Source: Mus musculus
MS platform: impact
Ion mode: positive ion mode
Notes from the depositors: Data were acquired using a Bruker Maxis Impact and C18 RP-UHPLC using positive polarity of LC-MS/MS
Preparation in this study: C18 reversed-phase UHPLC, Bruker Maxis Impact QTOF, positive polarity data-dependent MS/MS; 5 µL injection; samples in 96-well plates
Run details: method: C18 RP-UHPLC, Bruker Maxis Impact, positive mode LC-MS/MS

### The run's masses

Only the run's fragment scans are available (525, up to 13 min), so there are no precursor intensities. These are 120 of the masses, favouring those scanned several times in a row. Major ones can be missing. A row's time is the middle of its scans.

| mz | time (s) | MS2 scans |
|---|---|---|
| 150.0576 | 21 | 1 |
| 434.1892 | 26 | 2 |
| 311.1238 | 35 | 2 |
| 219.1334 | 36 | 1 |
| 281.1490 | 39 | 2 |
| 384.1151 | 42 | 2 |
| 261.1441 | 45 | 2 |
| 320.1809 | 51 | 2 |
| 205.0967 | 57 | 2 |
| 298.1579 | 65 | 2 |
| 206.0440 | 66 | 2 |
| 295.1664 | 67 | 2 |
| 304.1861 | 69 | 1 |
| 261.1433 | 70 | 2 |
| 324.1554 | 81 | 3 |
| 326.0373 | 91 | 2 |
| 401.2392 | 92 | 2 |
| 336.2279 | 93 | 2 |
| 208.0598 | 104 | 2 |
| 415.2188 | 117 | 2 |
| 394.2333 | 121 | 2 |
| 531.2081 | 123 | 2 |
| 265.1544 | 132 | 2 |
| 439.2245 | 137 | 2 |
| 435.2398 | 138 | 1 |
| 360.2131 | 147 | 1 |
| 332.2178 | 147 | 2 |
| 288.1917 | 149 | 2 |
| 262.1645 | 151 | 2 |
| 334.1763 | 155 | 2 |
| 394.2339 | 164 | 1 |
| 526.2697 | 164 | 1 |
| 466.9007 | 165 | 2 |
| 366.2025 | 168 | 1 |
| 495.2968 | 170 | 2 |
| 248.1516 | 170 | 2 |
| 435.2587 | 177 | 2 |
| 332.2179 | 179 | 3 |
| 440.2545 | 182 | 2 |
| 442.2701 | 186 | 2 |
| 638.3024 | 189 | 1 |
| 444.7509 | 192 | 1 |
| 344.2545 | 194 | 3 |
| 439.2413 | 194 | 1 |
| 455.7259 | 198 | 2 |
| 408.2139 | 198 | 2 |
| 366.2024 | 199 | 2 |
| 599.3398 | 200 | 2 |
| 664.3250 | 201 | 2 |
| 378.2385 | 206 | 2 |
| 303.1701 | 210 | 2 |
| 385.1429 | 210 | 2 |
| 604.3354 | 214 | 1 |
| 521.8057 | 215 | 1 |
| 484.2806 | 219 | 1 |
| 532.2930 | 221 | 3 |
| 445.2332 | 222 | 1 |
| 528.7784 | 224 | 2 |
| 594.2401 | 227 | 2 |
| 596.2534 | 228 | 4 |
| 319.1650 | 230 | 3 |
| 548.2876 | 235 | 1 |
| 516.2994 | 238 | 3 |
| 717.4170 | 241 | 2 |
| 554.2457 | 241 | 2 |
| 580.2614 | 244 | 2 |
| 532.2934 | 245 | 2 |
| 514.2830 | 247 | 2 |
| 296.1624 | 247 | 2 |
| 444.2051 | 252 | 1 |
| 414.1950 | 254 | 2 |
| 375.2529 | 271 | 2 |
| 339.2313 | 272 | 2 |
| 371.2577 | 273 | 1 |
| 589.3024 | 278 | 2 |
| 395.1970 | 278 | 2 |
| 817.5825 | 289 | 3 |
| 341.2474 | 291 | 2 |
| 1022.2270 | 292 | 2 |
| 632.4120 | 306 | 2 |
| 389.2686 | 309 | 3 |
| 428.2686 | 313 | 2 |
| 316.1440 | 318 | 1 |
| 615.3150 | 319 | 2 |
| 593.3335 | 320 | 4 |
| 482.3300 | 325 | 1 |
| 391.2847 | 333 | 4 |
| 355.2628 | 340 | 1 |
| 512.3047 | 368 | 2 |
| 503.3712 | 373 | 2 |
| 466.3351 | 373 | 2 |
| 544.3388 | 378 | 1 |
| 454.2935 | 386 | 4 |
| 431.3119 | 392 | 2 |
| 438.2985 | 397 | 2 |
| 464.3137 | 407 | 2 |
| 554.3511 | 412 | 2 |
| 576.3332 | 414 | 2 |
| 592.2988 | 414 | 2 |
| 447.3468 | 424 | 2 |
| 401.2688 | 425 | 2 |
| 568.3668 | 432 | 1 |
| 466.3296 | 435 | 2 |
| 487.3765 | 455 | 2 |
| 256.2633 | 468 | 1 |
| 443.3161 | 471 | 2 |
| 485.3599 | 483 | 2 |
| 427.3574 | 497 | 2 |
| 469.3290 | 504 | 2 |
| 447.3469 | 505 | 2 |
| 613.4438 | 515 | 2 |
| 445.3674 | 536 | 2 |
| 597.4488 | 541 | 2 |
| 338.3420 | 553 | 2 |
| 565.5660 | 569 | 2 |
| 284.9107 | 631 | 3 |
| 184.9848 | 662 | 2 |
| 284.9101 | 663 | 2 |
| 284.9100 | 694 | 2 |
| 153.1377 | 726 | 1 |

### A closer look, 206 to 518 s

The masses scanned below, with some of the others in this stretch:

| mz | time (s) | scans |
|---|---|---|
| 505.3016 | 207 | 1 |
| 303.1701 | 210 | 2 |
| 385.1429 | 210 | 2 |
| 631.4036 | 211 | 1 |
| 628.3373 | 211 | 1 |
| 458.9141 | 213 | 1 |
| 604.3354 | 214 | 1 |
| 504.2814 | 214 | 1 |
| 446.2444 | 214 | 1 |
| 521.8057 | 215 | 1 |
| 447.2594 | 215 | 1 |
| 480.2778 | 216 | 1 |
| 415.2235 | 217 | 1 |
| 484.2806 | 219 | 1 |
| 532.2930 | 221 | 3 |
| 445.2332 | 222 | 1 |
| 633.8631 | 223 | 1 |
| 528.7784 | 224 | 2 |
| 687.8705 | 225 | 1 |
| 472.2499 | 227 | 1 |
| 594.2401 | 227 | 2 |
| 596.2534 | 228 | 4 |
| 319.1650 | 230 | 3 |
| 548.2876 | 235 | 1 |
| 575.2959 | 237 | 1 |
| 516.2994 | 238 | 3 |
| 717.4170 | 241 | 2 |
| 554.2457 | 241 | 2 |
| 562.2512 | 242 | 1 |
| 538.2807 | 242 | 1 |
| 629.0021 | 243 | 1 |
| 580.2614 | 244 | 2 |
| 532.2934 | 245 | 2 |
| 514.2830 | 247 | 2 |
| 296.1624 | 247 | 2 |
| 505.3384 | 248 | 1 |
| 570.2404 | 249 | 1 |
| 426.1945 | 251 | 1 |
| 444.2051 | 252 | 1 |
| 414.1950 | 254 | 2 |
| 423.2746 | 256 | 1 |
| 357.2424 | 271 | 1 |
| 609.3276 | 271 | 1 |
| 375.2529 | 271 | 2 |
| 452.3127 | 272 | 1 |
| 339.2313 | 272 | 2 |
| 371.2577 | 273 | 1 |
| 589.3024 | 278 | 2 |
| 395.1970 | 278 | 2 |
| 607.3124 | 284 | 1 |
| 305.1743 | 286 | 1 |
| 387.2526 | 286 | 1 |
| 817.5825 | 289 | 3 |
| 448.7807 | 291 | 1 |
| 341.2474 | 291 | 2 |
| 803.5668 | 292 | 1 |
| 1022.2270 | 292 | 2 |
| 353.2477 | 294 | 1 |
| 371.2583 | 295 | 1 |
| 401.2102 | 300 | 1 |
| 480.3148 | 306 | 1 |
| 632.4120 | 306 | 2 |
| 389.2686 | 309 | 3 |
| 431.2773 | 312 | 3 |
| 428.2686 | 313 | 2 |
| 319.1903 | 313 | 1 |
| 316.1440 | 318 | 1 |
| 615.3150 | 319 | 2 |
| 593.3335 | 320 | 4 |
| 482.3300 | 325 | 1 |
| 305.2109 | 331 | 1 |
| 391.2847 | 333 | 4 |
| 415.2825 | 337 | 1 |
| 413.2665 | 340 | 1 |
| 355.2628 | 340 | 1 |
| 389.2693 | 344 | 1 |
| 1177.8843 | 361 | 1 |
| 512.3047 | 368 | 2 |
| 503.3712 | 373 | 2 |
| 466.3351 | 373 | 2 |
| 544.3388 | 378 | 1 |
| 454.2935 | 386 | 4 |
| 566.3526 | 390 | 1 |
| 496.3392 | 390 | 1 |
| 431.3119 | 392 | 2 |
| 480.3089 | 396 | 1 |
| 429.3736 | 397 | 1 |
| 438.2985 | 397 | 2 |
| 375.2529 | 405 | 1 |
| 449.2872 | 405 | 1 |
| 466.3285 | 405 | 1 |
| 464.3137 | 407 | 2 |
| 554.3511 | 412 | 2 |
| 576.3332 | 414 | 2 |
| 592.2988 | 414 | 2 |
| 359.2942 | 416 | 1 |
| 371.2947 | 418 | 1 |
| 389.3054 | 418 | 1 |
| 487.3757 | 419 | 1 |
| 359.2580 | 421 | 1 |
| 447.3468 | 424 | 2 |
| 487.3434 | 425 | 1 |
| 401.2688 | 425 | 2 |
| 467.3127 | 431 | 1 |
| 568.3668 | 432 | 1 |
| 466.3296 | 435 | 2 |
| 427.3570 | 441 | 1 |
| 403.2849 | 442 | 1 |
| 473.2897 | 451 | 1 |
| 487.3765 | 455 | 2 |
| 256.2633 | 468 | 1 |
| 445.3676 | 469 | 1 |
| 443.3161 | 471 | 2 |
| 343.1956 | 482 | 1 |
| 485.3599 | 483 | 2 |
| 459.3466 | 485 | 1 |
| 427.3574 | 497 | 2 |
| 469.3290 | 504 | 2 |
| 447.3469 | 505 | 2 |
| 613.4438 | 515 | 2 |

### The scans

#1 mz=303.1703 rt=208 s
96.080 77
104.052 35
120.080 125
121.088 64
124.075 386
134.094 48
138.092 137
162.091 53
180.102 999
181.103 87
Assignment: Ion formula probably C17H23N2O3+.
Peak formulas, by exact mass:
  180.102 C10H14NO2+ loss of C7H9NO
  162.091 C10H12NO+ loss of C7H11NO2
  124.075 C7H10NO+ loss of C10H13NO2
  120.080 C8H10N+ loss of C9H13NO3
  96.080 C6H10N+

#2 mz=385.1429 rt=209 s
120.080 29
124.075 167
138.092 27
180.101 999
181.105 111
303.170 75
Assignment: Formula candidates: C17H25N2O6S+ 0.45. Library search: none.

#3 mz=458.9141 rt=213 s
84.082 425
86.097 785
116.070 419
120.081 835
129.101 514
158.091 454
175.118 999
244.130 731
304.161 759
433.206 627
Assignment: Low-mass fragments fit 158.091 C6H12N3O2+, 116.070 C5H10NO2+, 86.097 C5H12N+. No confident formula. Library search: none.

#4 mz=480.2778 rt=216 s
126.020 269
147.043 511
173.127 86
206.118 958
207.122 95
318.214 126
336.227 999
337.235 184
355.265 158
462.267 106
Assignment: Ion formula probably C26H42NO5S+.
Peak formulas, by exact mass:
  462.267 C26H40NO4S+ loss of H2O
  355.265 C21H39O2S+ loss of C5H3NO3
  337.235 C20H33O4+ loss of C6H9NOS
  336.227 C20H32O4+•
  206.118 C12H16NO2+
  147.043 C9H7O2+

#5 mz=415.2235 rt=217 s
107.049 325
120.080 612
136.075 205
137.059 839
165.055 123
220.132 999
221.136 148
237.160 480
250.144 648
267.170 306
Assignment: Ion C23H31N2O5+, likely [M+H]+ of C23H30N2O5; structure open.
Chance of each structure for C23H30N2O5 [M+H]+:
  COc1cc(CCC(=O)NCCCCNC(=O)CCc2ccc(O)cc2)ccc1O (in silico) 0.17
  other 0.83
Peak formulas, by exact mass:
  267.170 C14H23N2O3+ loss of C9H8O2
  250.144 C14H20NO3+ loss of C9H11NO2
  237.160 C13H21N2O2+ loss of C10H10O3
  220.132 C13H18NO2+ loss of C10H13NO3
  165.055 C9H9O3+
  137.059 C8H9O2+
  136.075 C8H10NO+
  120.080 C8H10N+
  107.049 C7H7O+

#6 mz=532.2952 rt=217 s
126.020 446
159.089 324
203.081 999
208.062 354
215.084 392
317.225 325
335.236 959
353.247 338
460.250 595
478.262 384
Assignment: Ion C26H46NO8S+, likely [M+H]+ of C26H45NO8S; structure open. Class: Steroids and steroid derivatives.
Peak formulas, by exact mass:
  478.262 C26H40NO5S+ loss of 3 H2O
  460.250 C26H38NO4S+
  353.247 C24H33O2+
  335.236 C24H31O+
  317.225 C24H29+
  215.084 C17H11+
  208.062 C7H14NO4S+

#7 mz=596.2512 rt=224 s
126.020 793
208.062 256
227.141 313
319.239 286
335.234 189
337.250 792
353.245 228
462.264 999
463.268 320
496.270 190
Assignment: Tentatively 3-Sulfocholyltaurine, CC(CCC(=O)NCCS(=O)(=O)O)C1CCC2C3C(O)CC4CC(OS(=O)(=O)O)CCC4(C)C3CC(O)C12C or a related isomer (C26H45NO10S2, [M+H]+).
Chance of each structure for C26H45NO10S2 [M+H]+:
  3-Sulfocholyltaurine, CC(CCC(=O)NCCS(=O)(=O)O)C1CCC2C3C(O)CC4CC(OS(=O)(=O)O)CCC4(C)C3CC(O)C12C 0.40
  CC(CCC(=O)NCCS(=O)(=O)O)C1CCC2C3C(OS(=O)(=O)O)CC4CC(O)CCC4(C)C3CC(O)C12C 0.13
  CC(CCC(=O)NCCS(=O)(=O)O)C1CCC2C3C(OS(=O)(=O)O)C(O)C4CC(O)CCC4(C)C3CCC12C 0.06
  other 0.41
Peak formulas, by exact mass:
  496.270 C26H42NO6S+
  353.245 C24H33O2+
  337.250 C24H33O+
  335.234 C24H31O+
  227.141 C16H19O+

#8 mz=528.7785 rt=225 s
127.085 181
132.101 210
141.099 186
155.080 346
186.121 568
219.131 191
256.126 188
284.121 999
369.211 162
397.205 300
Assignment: No confident formula. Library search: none.

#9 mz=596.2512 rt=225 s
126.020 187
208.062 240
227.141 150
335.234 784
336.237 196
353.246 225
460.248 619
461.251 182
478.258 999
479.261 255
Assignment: Ion formula probably C26H46NO10S2+.

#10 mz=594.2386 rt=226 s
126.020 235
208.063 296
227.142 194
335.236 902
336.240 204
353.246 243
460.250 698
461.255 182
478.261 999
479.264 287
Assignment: Ion C26H44NO10S2+, likely [M+H]+ of C26H43NO10S2; structure open.
Chance of each structure for C26H43NO10S2 [M+H]+:
  CC(CCC(=O)NCCS(=O)(=O)O)C1CCC2C3C(=O)CC4CC(OS(=O)(=O)O)CCC4(C)C3CC(O)C12C (in silico) 0.04
  CC(CCC(=O)NCCS(=O)(=O)O)C1CCC2C3C(OS(=O)(=O)O)CC4CC(=O)CCC4(C)C3CC(O)C12C (in silico) 0.03
  CC(CCC(=O)NCCS(=O)(=O)O)C1CCC2C3C(O)CC4CC(=O)CCC4(C)C3CC(OS(=O)(=O)O)C12C (in silico) 0.03
  other 0.90
Peak formulas, by exact mass:
  478.261 C22H40NO10+ loss of C4H4S2
  460.250 C22H38NO9+ loss of C4H6OS2
  353.246 C24H33O2+
  335.236 C24H31O+
  227.142 C16H19O+
  208.063 C7H14NO4S+
  126.020 C2H8NO3S+

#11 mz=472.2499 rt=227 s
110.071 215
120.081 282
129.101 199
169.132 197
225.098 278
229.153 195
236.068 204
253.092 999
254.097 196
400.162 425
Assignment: Low-mass fragments fit 120.081 C8H10N+, 110.071 C5H8N3+. No confident formula. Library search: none.

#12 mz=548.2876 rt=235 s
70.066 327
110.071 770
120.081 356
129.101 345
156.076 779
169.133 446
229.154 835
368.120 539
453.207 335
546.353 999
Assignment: Low-mass fragments fit 156.076 C6H10N3O2+, 120.081 C8H10N+, 70.066 C4H8N+. No confident formula. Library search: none.

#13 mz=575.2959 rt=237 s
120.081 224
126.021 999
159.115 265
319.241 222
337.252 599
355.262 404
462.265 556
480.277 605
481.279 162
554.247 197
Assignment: Low-mass fragments fit 159.115 C12H15+, 120.081 C8H10N+. No confident formula. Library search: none.

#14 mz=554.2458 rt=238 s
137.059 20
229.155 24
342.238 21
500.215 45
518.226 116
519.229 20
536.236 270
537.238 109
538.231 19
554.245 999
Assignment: No confident formula. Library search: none.

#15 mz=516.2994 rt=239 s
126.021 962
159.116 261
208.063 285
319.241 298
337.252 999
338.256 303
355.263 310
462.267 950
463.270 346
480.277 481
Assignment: C26H45NO7S, seen as [M+H]+. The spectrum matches taurohyocholic acid, CC(CCC(=O)NCCS(=O)(=O)O)C1CCC2C3C(O)C(O)C4CC(O)CCC4(C)C3CCC12C (MSI level 2).
Peak formulas, by exact mass:
  480.277 C26H42NO5S+ loss of 2 H2O
  462.267 C26H40NO4S+ loss of 3 H2O
  337.252 C24H33O+
  319.241 C24H31+
  208.063 C7H14NO4S+
  159.116 C12H15+
  126.021 C2H8NO3S+

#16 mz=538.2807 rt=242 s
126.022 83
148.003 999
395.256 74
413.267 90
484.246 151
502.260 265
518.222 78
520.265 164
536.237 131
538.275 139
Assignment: Comes out with scan 15, and the two masses fit one molecule, C26H45NO7S, as [M+H]+ there and [M+Na]+ here. So this ion is probably C26H45NNaO7S+.
Peak formulas, by exact mass:
  538.275 precursor
  126.022 C2H8NO3S+

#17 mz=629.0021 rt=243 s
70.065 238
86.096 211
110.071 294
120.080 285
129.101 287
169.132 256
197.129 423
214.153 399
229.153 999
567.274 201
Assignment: Low-mass fragments fit 120.080 C8H10N+, 86.096 C5H12N+, 70.065 C4H8N+. No confident formula. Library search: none.

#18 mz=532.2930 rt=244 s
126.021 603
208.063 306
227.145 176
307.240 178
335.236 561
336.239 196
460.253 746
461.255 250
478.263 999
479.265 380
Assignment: Ion C26H46NO8S+, likely [M+H]+ of C26H45NO8S; structure open. Class: Steroids and steroid derivatives.
Chance of each structure for C26H45NO8S [M+H]+:
  CC(CC(O)C(=O)NCCS(=O)(=O)O)C1CCC2C3C(O)CC4CC(O)CCC4(C)C3CC(O)C12C 0.45
  CC(CC(O)C(=O)NCCS(=O)(=O)O)C1CC(O)C2C3C(O)CC4CC(O)CCC4(C)C3CCC12C 0.07
  other 0.48
Peak formulas, by exact mass:
  460.253 C26H38NO4S+
  335.236 C24H31O+
  307.240 C23H31+
  227.145 C13H23OS+
  208.063 C7H14NO4S+
  126.021 C2H8NO3S+

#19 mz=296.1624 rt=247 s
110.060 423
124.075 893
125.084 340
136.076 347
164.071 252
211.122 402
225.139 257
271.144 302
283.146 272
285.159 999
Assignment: Low-mass fragments fit 136.076 C8H10NO+, 110.060 C6H8NO+. No confident formula. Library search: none.

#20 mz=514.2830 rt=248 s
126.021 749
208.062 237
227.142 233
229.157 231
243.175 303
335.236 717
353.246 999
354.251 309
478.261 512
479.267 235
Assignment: Comes out with scan 18, and the two masses fit one molecule, C26H45NO8S, as [M+H]+ there and [M+H-H2O]+ here. From this scan alone: [M+H]+ of C26H43NO7S; best candidate, uncertain: 7-oxo-taurodeoxycholate, CC(CCC(=O)NCCS(=O)(=O)O)C1CCC2C3C(=O)CC4CC(O)CCC4(C)C3CC(O)C12C.
Chance of each structure for C26H43NO7S [M+H]+:
  7-oxo-taurodeoxycholate, CC(CCC(=O)NCCS(=O)(=O)O)C1CCC2C3C(=O)CC4CC(O)CCC4(C)C3CC(O)C12C 0.66
  other 0.34
Peak formulas, by exact mass:
  478.261 C26H40NO5S+ loss of 2 H2O
  353.246 C24H33O2+
  335.236 C24H31O+
  229.157 C16H21O+
  227.142 C16H19O+
  208.062 C7H14NO4S+
  126.021 C2H8NO3S+

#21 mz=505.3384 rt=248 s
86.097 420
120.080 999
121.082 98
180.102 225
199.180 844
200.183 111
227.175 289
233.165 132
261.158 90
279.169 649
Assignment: Tentatively CC(C)CC(N)C(=O)NC(CC(C)C)C(=O)NC(CC(C)C)C(=O)NC(Cc1ccccc1)C(=O)O or a related isomer (C27H44N4O5, [M+H]+). Class: Polypeptides.
Chance of each structure for C27H44N4O5 [M+H]+:
  CC(C)CC(N)C(=O)NC(CC(C)C)C(=O)NC(CC(C)C)C(=O)NC(Cc1ccccc1)C(=O)O 0.15
  CCC(C)C(N)C(=O)NC(C(=O)NC(C(=O)NC(Cc1ccccc1)C(=O)O)C(C)CC)C(C)CC 0.06
  other 0.79
Peak formulas, by exact mass:
  279.169 C15H23N2O3+
  261.158 C15H21N2O2+
  233.165 C14H21N2O+
  227.175 C12H23N2O2+
  199.180 C11H23N2O+
  180.102 C10H14NO2+
  120.080 C8H10N+
  86.097 C5H12N+

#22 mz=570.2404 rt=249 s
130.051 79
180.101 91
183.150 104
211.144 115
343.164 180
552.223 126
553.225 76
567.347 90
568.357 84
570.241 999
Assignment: No confident formula. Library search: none.

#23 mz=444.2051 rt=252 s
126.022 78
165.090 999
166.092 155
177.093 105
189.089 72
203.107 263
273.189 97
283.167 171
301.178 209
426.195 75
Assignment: Ion formula probably C21H34NO7S+. Another ion of the same compound would help confirm this.
Peak formulas, by exact mass:
  426.195 C21H32NO6S+ loss of H2O
  301.178 C19H25O3+
  283.167 C19H23O2+
  273.189 C15H29O2S+ loss of C6H5NO5
  203.107 C13H15O2+
  177.093 C8H17O2S+
  165.090 C10H13O2+
  126.022 C2H8NO3S+

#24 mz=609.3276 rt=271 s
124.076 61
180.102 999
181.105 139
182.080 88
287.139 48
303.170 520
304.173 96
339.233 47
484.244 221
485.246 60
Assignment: Ion C33H45N4O7+, likely [M+H]+ of C33H44N4O7; structure open. Class: Tetrapyrroles and derivatives.
Peak formulas, by exact mass:
  303.170 C17H23N2O3+
  287.139 C16H19N2O3+
  182.080 C9H12NO3+
  180.102 C10H14NO2+
  124.076 C7H10NO+

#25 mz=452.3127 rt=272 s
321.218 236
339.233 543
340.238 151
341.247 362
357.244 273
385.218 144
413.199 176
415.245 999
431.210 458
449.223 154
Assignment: Ion formula probably C24H42N3O5+. A better scan would help confirm this. Much of the strong signal is not assigned to this ion.

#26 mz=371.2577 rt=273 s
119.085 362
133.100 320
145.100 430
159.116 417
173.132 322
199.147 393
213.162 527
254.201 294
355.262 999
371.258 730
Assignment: Ion formula C24H35O3+; adduct and structure open. Class: Steroids and steroid derivatives.
Peak formulas, by exact mass:
  371.258 precursor
  254.201 C19H26+•
  213.162 C16H21+ loss of C8H14O3
  199.147 C15H19+ loss of C9H16O3
  173.132 C13H17+ loss of C11H18O3
  159.116 C12H15+
  145.100 C11H13+
  133.100 C10H13+
  119.085 C9H11+

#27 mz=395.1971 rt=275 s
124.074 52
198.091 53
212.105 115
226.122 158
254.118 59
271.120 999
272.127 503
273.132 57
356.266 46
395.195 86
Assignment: Ion formula probably C23H27N2O4+.
Peak formulas, by exact mass:
  395.195 precursor
  272.127 C16H18NO3+ loss of C7H9NO
  271.120 C16H17NO3+•
  254.118 C16H16NO2+ loss of C7H11NO2
  226.122 C15H16NO+ loss of C8H11NO3
  212.105 C14H14NO+ loss of C9H13NO3
  198.091 C13H12NO+ loss of C10H15NO3

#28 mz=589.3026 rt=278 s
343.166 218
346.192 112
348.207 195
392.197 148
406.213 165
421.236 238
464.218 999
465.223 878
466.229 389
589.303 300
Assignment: Ion C33H41N4O6+, likely [M+H]+ of C33H40N4O6; structure open.
Chance of each structure for C33H40N4O6 [M+H]+:
  CC=C1C(=CC2=NC(=Cc3[nH]c(CC4NC(=O)C(CC)=C4C)c(C)c3CCC(=O)O)C(CCC(=O)O)=C2C)NC(=O)C1C (in silico) 0.13
  other 0.87
Peak formulas, by exact mass:
  589.303 precursor
  465.223 C28H33O6+ loss of C5H8N4
  343.166 C19H23N2O4+

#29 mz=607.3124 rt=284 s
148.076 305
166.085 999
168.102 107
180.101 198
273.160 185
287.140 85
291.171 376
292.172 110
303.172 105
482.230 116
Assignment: Ion C33H43N4O7+, likely [M+H]+ of C33H42N4O7; structure open.
Peak formulas, by exact mass:
  482.230 C31H32NO4+
  303.172 C22H23O+
  291.171 C19H21N3+•
  180.101 C10H14NO2+
  166.085 C9H12NO2+
  148.076 C9H10NO+

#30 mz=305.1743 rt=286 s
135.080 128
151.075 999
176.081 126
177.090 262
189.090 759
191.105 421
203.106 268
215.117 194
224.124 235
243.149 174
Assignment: Ion C18H25O4+, likely [M+H]+ of C18H24O4; structure open.
Chance of each structure for C18H24O4 [M+H]+:
  CC(=CCCC1(C)CCc2cc(O)c(C)c(C)c2O1)C(=O)O (in silico) 0.17
  other 0.83
Peak formulas, by exact mass:
  203.106 C13H15O2+ loss of C5H10O2
  191.105 C12H15O2+ loss of C6H10O2
  189.090 C12H13O2+ loss of C6H12O2
  177.090 C11H13O2+ loss of C7H12O2
  151.075 C9H11O2+ loss of C9H14O2
  135.080 C9H11O+ loss of C9H14O3

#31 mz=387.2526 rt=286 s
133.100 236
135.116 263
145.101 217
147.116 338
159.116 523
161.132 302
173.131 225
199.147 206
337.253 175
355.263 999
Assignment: Ion formula C24H35O4+; adduct and structure open.
Peak formulas, by exact mass:
  199.147 C15H19+ loss of C9H16O4
  173.131 C13H17+
  161.132 C12H17+
  159.116 C12H15+
  147.116 C11H15+
  145.101 C11H13+
  135.116 C10H15+
  133.100 C10H13+

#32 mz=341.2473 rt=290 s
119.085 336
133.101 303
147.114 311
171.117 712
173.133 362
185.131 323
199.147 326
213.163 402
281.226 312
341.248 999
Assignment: Ion C23H33O2+, likely [M+H-2H2O]+ of C23H36O4; structure open.
Chance of each structure for C23H36O4 [M+H-2H2O]+:
  CC(CC(=O)O)C1CCC2C3C=CC4CC(O)CCC4(C)C3CC(O)C12C 0.08
  CC(CC(=O)O)C1C=CC2C3C(O)CC4CC(O)CCC4(C)C3CCC12C (in silico) 0.03
  other 0.89
Peak formulas, by exact mass:
  341.248 precursor
  281.226 C21H29+ loss of C2H4O2
  213.163 C16H21+ loss of C7H12O2
  199.147 C15H19+ loss of C8H14O2
  185.131 C14H17+ loss of C9H16O2
  171.117 C13H15+ loss of C10H18O2
  133.101 C10H13+
  119.085 C9H11+

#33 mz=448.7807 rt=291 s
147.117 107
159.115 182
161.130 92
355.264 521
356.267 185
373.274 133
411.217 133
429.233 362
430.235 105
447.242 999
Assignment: No confident formula. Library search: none.

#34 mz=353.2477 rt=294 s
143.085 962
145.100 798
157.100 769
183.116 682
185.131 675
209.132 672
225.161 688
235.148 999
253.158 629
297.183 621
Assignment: Precursor loses C4H8 to 297.183. Low-mass fragments fit 157.100 C12H13+, 143.085 C11H11+. No confident formula. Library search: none.

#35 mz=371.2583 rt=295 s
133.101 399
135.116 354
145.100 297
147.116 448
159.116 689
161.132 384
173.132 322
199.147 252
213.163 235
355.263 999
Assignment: Ion formula C24H35O3+; adduct and structure open.
Peak formulas, by exact mass:
  213.163 C16H21+ loss of C8H14O3
  199.147 C15H19+ loss of C9H16O3
  173.132 C13H17+ loss of C11H18O3
  161.132 C12H17+
  159.116 C12H15+
  147.116 C11H15+
  145.100 C11H13+
  135.116 C10H15+
  133.101 C10H13+

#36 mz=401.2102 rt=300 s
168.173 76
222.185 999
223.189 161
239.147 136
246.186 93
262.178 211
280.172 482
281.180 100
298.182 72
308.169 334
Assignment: Ion C19H33N2O5S+, likely [M+H]+ of C19H32N2O5S; structure open. A better scan would help confirm this.
Peak formulas, by exact mass:
  298.182 C16H28NO2S+ loss of C3H5NO3
  281.180 C16H27NOS+•
  280.172 C16H26NOS+ loss of C3H7NO4
  262.178 C16H24NO2+ loss of C3H9NO3S
  222.185 C14H24NO+ loss of C5H9NO4S
  168.173 C11H22N+

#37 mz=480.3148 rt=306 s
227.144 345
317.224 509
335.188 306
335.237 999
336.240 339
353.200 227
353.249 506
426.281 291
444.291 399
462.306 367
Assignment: Likely CSCCNC(=O)CCC(C)C1CCC2C3C(=O)CC4CC(O)CCC4(C)C3CC(O)C12C (C27H45NO4S, [M+H]+). Class: Steroids and steroid derivatives.
Chance of each structure for C27H45NO4S [M+H]+:
  CSCCNC(=O)CCC(C)C1CCC2C3C(=O)CC4CC(O)CCC4(C)C3CC(O)C12C 0.73
  other 0.27
Peak formulas, by exact mass:
  444.291 C27H42NO2S+ loss of 2 H2O
  426.281 C27H40NOS+ loss of 3 H2O
  353.249 C21H37O2S+ loss of C6H9NO2
  353.200 C19H31NO3S+•
  317.224 C24H29+
  227.144 C13H23OS+

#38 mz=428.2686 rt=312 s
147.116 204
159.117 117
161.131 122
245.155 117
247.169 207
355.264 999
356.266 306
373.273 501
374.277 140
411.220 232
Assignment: Low-mass fragments fit 161.131 C12H17+, 159.117 C12H15+, 147.116 C11H15+. No confident formula. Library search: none.

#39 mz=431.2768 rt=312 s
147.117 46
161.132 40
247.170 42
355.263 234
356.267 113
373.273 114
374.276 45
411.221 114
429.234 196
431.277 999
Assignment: [M+Na]+ of C24H40O5; probably cholic acid, CC(CCC(=O)O)C1CCC2C3C(O)CC4CC(O)CCC4(C)C3CC(O)C12C or a near isomer. Class: Steroids and steroid derivatives.
Peak formulas, by exact mass:
  431.277 precursor
  373.273 C24H37O3+
  355.263 C24H35O2+
  247.170 C16H23O2+ loss of C8H17NaO3
  161.132 C12H17+
  147.117 C11H15+

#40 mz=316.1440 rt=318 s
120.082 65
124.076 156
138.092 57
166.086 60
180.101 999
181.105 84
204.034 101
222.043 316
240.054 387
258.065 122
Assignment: Reads as calcium adduct ion (CaC13H26NO5+).

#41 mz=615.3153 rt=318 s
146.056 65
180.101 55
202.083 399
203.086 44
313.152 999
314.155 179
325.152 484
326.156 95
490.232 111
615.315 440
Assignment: Likely Urobilinogen, CCC1=C(C)C(Cc2[nH]c(Cc3[nH]c(CC4NC(=O)C(C)=C4CC)c(C)c3CCC(=O)O)c(CCC(=O)O)c2C)NC1=O (C33H44N4O6, [M+Na]+). Class: Tetrapyrroles and derivatives.
Chance of each structure for C33H44N4O6 [M+Na]+:
  Urobilinogen, CCC1=C(C)C(Cc2[nH]c(Cc3[nH]c(CC4NC(=O)C(C)=C4CC)c(C)c3CCC(=O)O)c(CCC(=O)O)c2C)NC1=O 0.72
  CCC1=C(C)C(Cc2[nH]c(Cc3[nH]c(CC4NC(=O)C(CC)=C4C)c(C)c3CCC(=O)O)c(CCC(=O)O)c2C)NC1=O 0.08
  other 0.20
Peak formulas, by exact mass:
  615.315 precursor
  202.083 C10H13NNaO2+
  180.101 C10H14NO2+

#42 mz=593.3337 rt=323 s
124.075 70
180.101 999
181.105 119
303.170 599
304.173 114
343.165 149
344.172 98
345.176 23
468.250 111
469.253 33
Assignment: Comes out with scan 41, and the two masses fit one molecule, C33H44N4O6, as [M+Na]+ there and [M+H]+ here. [M+H]+ of C33H44N4O6; best candidate, uncertain: Urobilinogen, CCC1=C(C)C(Cc2[nH]c(Cc3[nH]c(CC4NC(=O)C(C)=C4CC)c(C)c3CCC(=O)O)c(CCC(=O)O)c2C)NC1=O. Class: Tetrapyrroles and derivatives.
Chance of each structure for C33H44N4O6 [M+H]+:
  Urobilinogen, CCC1=C(C)C(Cc2[nH]c(Cc3[nH]c(CC4NC(=O)C(C)=C4CC)c(C)c3CCC(=O)O)c(CCC(=O)O)c2C)NC1=O 0.65
  CCC1=C(C)C(Cc2[nH]c(Cc3[nH]c(CC4NC(=O)C(CC)=C4C)c(C)c3CCC(=O)O)c(CCC(=O)O)c2C)NC1=O 0.06
  other 0.29
Peak formulas, by exact mass:
  343.165 C19H23N2O4+
  303.170 C17H23N2O3+
  180.101 C10H14NO2+
  124.075 C7H10NO+

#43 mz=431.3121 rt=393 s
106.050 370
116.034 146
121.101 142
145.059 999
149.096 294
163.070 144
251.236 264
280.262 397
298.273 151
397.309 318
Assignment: Ion C22H43N2O6+, likely [M+H]+ of C22H42N2O6; structure open.
Peak formulas, by exact mass:
  298.273 C18H36NO2+ loss of C4H7NO4
  280.262 C18H34NO+ loss of C4H9NO5
  251.236 C17H31O+ loss of C5H12N2O5
  163.070 C5H11N2O4+
  149.096 C10H13O+
  121.101 C9H13+
  116.034 C4H6NO3+
  106.050 C3H8NO3+

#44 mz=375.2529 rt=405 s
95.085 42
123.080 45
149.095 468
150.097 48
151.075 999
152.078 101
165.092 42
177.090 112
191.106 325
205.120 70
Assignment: [M+H]+ of C23H34O4; best candidate, uncertain: CC(=CCCC1(C)CCc2cc(O)c(C)c(C)c2O1)CCCC(C)C(=O)O.
Chance of each structure for C23H34O4 [M+H]+:
  CC(=CCCC1(C)CCc2cc(O)c(C)c(C)c2O1)CCCC(C)C(=O)O 0.59
  other 0.41
Peak formulas, by exact mass:
  191.106 C12H15O2+ loss of C11H20O2
  177.090 C11H13O2+ loss of C12H22O2
  151.075 C9H11O2+
  149.095 C10H13O+
  123.080 C8H11O+
  95.085 C7H11+

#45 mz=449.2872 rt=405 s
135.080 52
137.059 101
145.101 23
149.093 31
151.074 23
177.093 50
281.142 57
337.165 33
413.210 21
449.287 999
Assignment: Low-mass fragments fit 145.101 C11H13+, 135.080 C9H11O+. No confident formula. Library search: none.

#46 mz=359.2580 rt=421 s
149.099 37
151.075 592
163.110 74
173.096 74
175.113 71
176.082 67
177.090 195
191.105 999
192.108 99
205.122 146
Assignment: Ion formula C23H35O3+; adduct and structure open.
Peak formulas, by exact mass:
  205.122 C13H17O2+ loss of C10H18O
  191.105 C12H15O2+ loss of C11H20O
  177.090 C11H13O2+ loss of C12H22O
  173.096 C12H13O+ loss of C11H22O2
  163.110 C11H15O+ loss of C12H20O2
  151.075 C9H11O2+

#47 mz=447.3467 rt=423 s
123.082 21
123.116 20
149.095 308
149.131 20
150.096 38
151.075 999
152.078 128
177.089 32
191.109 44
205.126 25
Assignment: Ion formula C28H47O4+; adduct and structure open.
Chance of each structure for C28H46O4 [M+H]+:
  13'-Carboxy-gamma-tocopherol, Cc1c(O)cc2c(c1C)OC(C)(CCCC(C)CCCC(C)CCCC(C)C(=O)O)CC2 0.45
  COc1cc(C)c2c(c1)CCC(C)(CCCC(C)CCCC(C)CCCC(C)C(=O)O)O2 0.05
  other 0.50
Peak formulas, by exact mass:
  151.075 C9H11O2+
  149.095 C10H13O+

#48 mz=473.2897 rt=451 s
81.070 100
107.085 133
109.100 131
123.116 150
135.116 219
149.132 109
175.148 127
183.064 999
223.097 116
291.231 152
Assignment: Ion formula probably C28H41O6+.
Peak formulas, by exact mass:
  291.231 C19H31O2+ loss of C9H10O4
  223.097 C12H15O4+
  183.064 C9H11O4+
  175.148 C13H19+
  149.132 C11H17+
  135.116 C10H15+
  123.116 C9H15+
  109.100 C8H13+
  107.085 C8H11+
  81.070 C6H9+

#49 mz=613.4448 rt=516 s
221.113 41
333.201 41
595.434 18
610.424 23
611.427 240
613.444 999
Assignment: Ion formula probably C36H62NaO6+. A better scan would help confirm this.

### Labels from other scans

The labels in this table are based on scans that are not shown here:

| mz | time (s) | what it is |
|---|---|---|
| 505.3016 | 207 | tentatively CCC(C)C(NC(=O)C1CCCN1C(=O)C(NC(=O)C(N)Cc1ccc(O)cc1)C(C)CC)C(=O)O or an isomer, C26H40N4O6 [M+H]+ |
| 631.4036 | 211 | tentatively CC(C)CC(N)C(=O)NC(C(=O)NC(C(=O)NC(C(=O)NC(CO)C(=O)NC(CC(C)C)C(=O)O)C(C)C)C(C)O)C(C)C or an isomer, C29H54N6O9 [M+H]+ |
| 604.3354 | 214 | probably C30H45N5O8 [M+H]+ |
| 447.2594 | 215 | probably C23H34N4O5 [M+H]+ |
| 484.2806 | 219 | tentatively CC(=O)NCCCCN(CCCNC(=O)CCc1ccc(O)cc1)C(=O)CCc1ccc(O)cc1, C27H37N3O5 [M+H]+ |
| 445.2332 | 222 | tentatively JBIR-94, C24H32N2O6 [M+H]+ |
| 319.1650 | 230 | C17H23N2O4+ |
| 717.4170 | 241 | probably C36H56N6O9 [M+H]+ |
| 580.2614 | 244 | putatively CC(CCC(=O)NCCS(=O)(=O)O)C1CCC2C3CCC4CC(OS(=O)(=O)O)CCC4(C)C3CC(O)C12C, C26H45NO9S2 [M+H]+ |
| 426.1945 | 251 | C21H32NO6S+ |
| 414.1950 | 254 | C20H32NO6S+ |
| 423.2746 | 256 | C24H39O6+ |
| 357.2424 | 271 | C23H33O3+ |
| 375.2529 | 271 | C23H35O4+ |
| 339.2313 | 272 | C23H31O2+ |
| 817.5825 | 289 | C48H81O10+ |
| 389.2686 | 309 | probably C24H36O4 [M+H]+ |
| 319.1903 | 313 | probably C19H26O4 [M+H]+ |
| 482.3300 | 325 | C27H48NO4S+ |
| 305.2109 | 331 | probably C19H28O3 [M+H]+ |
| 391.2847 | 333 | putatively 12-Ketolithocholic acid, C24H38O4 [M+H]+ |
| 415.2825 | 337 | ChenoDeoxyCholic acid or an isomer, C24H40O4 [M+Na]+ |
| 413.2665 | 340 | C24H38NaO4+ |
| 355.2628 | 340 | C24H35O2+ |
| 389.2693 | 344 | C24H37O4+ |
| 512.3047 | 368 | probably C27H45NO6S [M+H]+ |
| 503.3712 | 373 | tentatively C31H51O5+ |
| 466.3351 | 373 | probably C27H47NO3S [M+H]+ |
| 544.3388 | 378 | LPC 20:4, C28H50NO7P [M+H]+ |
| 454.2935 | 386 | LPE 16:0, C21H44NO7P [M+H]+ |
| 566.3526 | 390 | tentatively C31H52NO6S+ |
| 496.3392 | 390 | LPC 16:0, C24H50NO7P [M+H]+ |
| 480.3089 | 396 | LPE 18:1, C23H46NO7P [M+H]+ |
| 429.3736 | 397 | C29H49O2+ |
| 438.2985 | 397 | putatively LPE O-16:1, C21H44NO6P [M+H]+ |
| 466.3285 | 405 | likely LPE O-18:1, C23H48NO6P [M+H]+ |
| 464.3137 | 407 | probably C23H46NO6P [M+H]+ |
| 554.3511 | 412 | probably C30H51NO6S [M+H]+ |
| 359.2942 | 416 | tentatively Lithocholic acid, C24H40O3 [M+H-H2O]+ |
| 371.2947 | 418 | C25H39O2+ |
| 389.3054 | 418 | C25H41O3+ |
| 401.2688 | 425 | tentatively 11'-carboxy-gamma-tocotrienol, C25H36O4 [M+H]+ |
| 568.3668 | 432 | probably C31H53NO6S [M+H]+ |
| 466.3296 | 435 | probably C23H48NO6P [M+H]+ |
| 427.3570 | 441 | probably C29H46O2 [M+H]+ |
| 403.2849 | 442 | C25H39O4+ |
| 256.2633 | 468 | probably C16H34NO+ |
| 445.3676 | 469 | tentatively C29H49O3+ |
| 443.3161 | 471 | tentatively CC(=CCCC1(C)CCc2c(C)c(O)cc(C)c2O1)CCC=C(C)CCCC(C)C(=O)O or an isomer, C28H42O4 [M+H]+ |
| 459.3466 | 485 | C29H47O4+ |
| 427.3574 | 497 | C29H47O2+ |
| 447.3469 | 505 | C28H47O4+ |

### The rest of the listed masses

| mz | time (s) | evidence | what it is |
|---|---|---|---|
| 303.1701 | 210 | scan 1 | tentatively C17H23N2O3+ |
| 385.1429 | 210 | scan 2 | not assigned |
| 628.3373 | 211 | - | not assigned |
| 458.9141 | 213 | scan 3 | not assigned |
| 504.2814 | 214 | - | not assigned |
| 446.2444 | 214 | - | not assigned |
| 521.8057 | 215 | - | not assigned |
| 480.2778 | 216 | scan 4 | tentatively C26H42NO5S+ |
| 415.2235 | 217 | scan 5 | probably C23H30N2O5 [M+H]+ |
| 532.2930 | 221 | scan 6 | probably C26H45NO8S [M+H]+ |
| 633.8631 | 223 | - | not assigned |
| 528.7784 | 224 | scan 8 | not assigned |
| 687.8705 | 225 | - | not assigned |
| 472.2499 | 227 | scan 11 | not assigned |
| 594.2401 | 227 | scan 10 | probably C26H43NO10S2 [M+H]+ |
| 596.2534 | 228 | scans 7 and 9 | tentatively 3-Sulfocholyltaurine or an isomer, C26H45NO10S2 [M+H]+ |
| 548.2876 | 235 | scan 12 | not assigned |
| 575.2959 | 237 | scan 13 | not assigned |
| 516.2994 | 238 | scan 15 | putatively taurohyocholic acid, C26H45NO7S [M+H]+ |
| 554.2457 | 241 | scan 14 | not assigned |
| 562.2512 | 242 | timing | probably [M+H-H2O]+ of the molecule that gives 580.2614 (C26H45NO9S2) |
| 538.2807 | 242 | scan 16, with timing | probably [M+Na]+ of the molecule that gives 516.2994 (putatively taurohyocholic acid) |
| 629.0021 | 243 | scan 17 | not assigned |
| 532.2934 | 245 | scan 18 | probably C26H45NO8S [M+H]+ |
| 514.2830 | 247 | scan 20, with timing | tentatively 7-oxo-taurodeoxycholate, C26H43NO7S [M+H]+, though it may just be [M+H-H2O]+ of the molecule that gives 532.2934 (C26H45NO8S) |
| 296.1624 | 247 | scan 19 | not assigned |
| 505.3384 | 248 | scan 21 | tentatively CC(C)CC(N)C(=O)NC(CC(C)C)C(=O)NC(CC(C)C)C(=O)NC(Cc1ccccc1)C(=O)O or an isomer, C27H44N4O5 [M+H]+ |
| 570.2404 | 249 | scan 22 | not assigned |
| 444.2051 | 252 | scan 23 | tentatively C21H34NO7S+ |
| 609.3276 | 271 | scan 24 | probably C33H44N4O7 [M+H]+ |
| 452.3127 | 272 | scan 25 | tentatively C24H42N3O5+ (the spectrum may be mixed) |
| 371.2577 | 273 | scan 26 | C24H35O3+ |
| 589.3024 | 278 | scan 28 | probably C33H40N4O6 [M+H]+ |
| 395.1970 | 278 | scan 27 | tentatively C23H27N2O4+ |
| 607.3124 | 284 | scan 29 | probably C33H42N4O7 [M+H]+ |
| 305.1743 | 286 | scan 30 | probably C18H24O4 [M+H]+ |
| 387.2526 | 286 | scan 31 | C24H35O4+ |
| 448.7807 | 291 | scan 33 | not assigned |
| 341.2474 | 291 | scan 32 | probably C23H36O4 [M+H-2H2O]+ |
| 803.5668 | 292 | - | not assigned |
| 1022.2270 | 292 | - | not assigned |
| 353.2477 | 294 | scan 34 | not assigned |
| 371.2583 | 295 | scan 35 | C24H35O3+ |
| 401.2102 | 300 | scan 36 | probably C19H32N2O5S [M+H]+ |
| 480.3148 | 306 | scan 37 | likely CSCCNC(=O)CCC(C)C1CCC2C3C(=O)CC4CC(O)CCC4(C)C3CC(O)C12C, C27H45NO4S [M+H]+ |
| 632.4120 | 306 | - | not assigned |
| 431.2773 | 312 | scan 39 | likely cholic acid or an isomer, C24H40O5 [M+Na]+ |
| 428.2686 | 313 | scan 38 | not assigned |
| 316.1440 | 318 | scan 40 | probably a calcium adduct ion |
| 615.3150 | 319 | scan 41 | likely Urobilinogen, C33H44N4O6 [M+Na]+ |
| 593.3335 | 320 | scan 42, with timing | probably [M+H]+ of the molecule that gives 615.3150 (likely Urobilinogen) |
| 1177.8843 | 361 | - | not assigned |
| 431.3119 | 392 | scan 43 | probably C22H42N2O6 [M+H]+ |
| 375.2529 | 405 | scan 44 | tentatively CC(=CCCC1(C)CCc2cc(O)c(C)c(C)c2O1)CCCC(C)C(=O)O, C23H34O4 [M+H]+ |
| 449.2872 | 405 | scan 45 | not assigned |
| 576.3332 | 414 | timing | probably [M+Na]+ of the molecule that gives 554.3511 (C30H51NO6S) |
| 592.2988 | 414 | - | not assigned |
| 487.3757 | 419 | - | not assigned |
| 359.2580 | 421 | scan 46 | C23H35O3+ |
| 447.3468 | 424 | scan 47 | C28H47O4+ |
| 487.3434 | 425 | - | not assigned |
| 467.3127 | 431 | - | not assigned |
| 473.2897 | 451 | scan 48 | tentatively C28H41O6+ |
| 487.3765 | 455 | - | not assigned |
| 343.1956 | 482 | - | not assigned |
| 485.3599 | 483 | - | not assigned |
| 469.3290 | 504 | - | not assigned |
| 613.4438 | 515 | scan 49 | tentatively C36H62NaO6+ |

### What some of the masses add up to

- At 238 s, 2 masses probably come from one molecule, putatively taurohyocholic acid (C26H45NO7S): 516.2994 [M+H]+ and 538.2807 [M+Na]+.
- At 244 s, 2 masses probably come from one molecule, putatively CC(CCC(=O)NCCS(=O)(=O)O)C1CCC2C3CCC4CC(OS(=O)(=O)O)CCC4(C)C3CC(O)C12C (C26H45NO9S2): 580.2614 [M+H]+ and 562.2512 [M+H-H2O]+.
- At 319 s, 2 masses probably come from one molecule, likely Urobilinogen (C33H44N4O6): 615.3150 [M+Na]+ and 593.3335 [M+H]+.
- At 412 s, 2 masses probably come from one molecule, C30H51NO6S: 554.3511 [M+H]+ and 576.3332 [M+Na]+.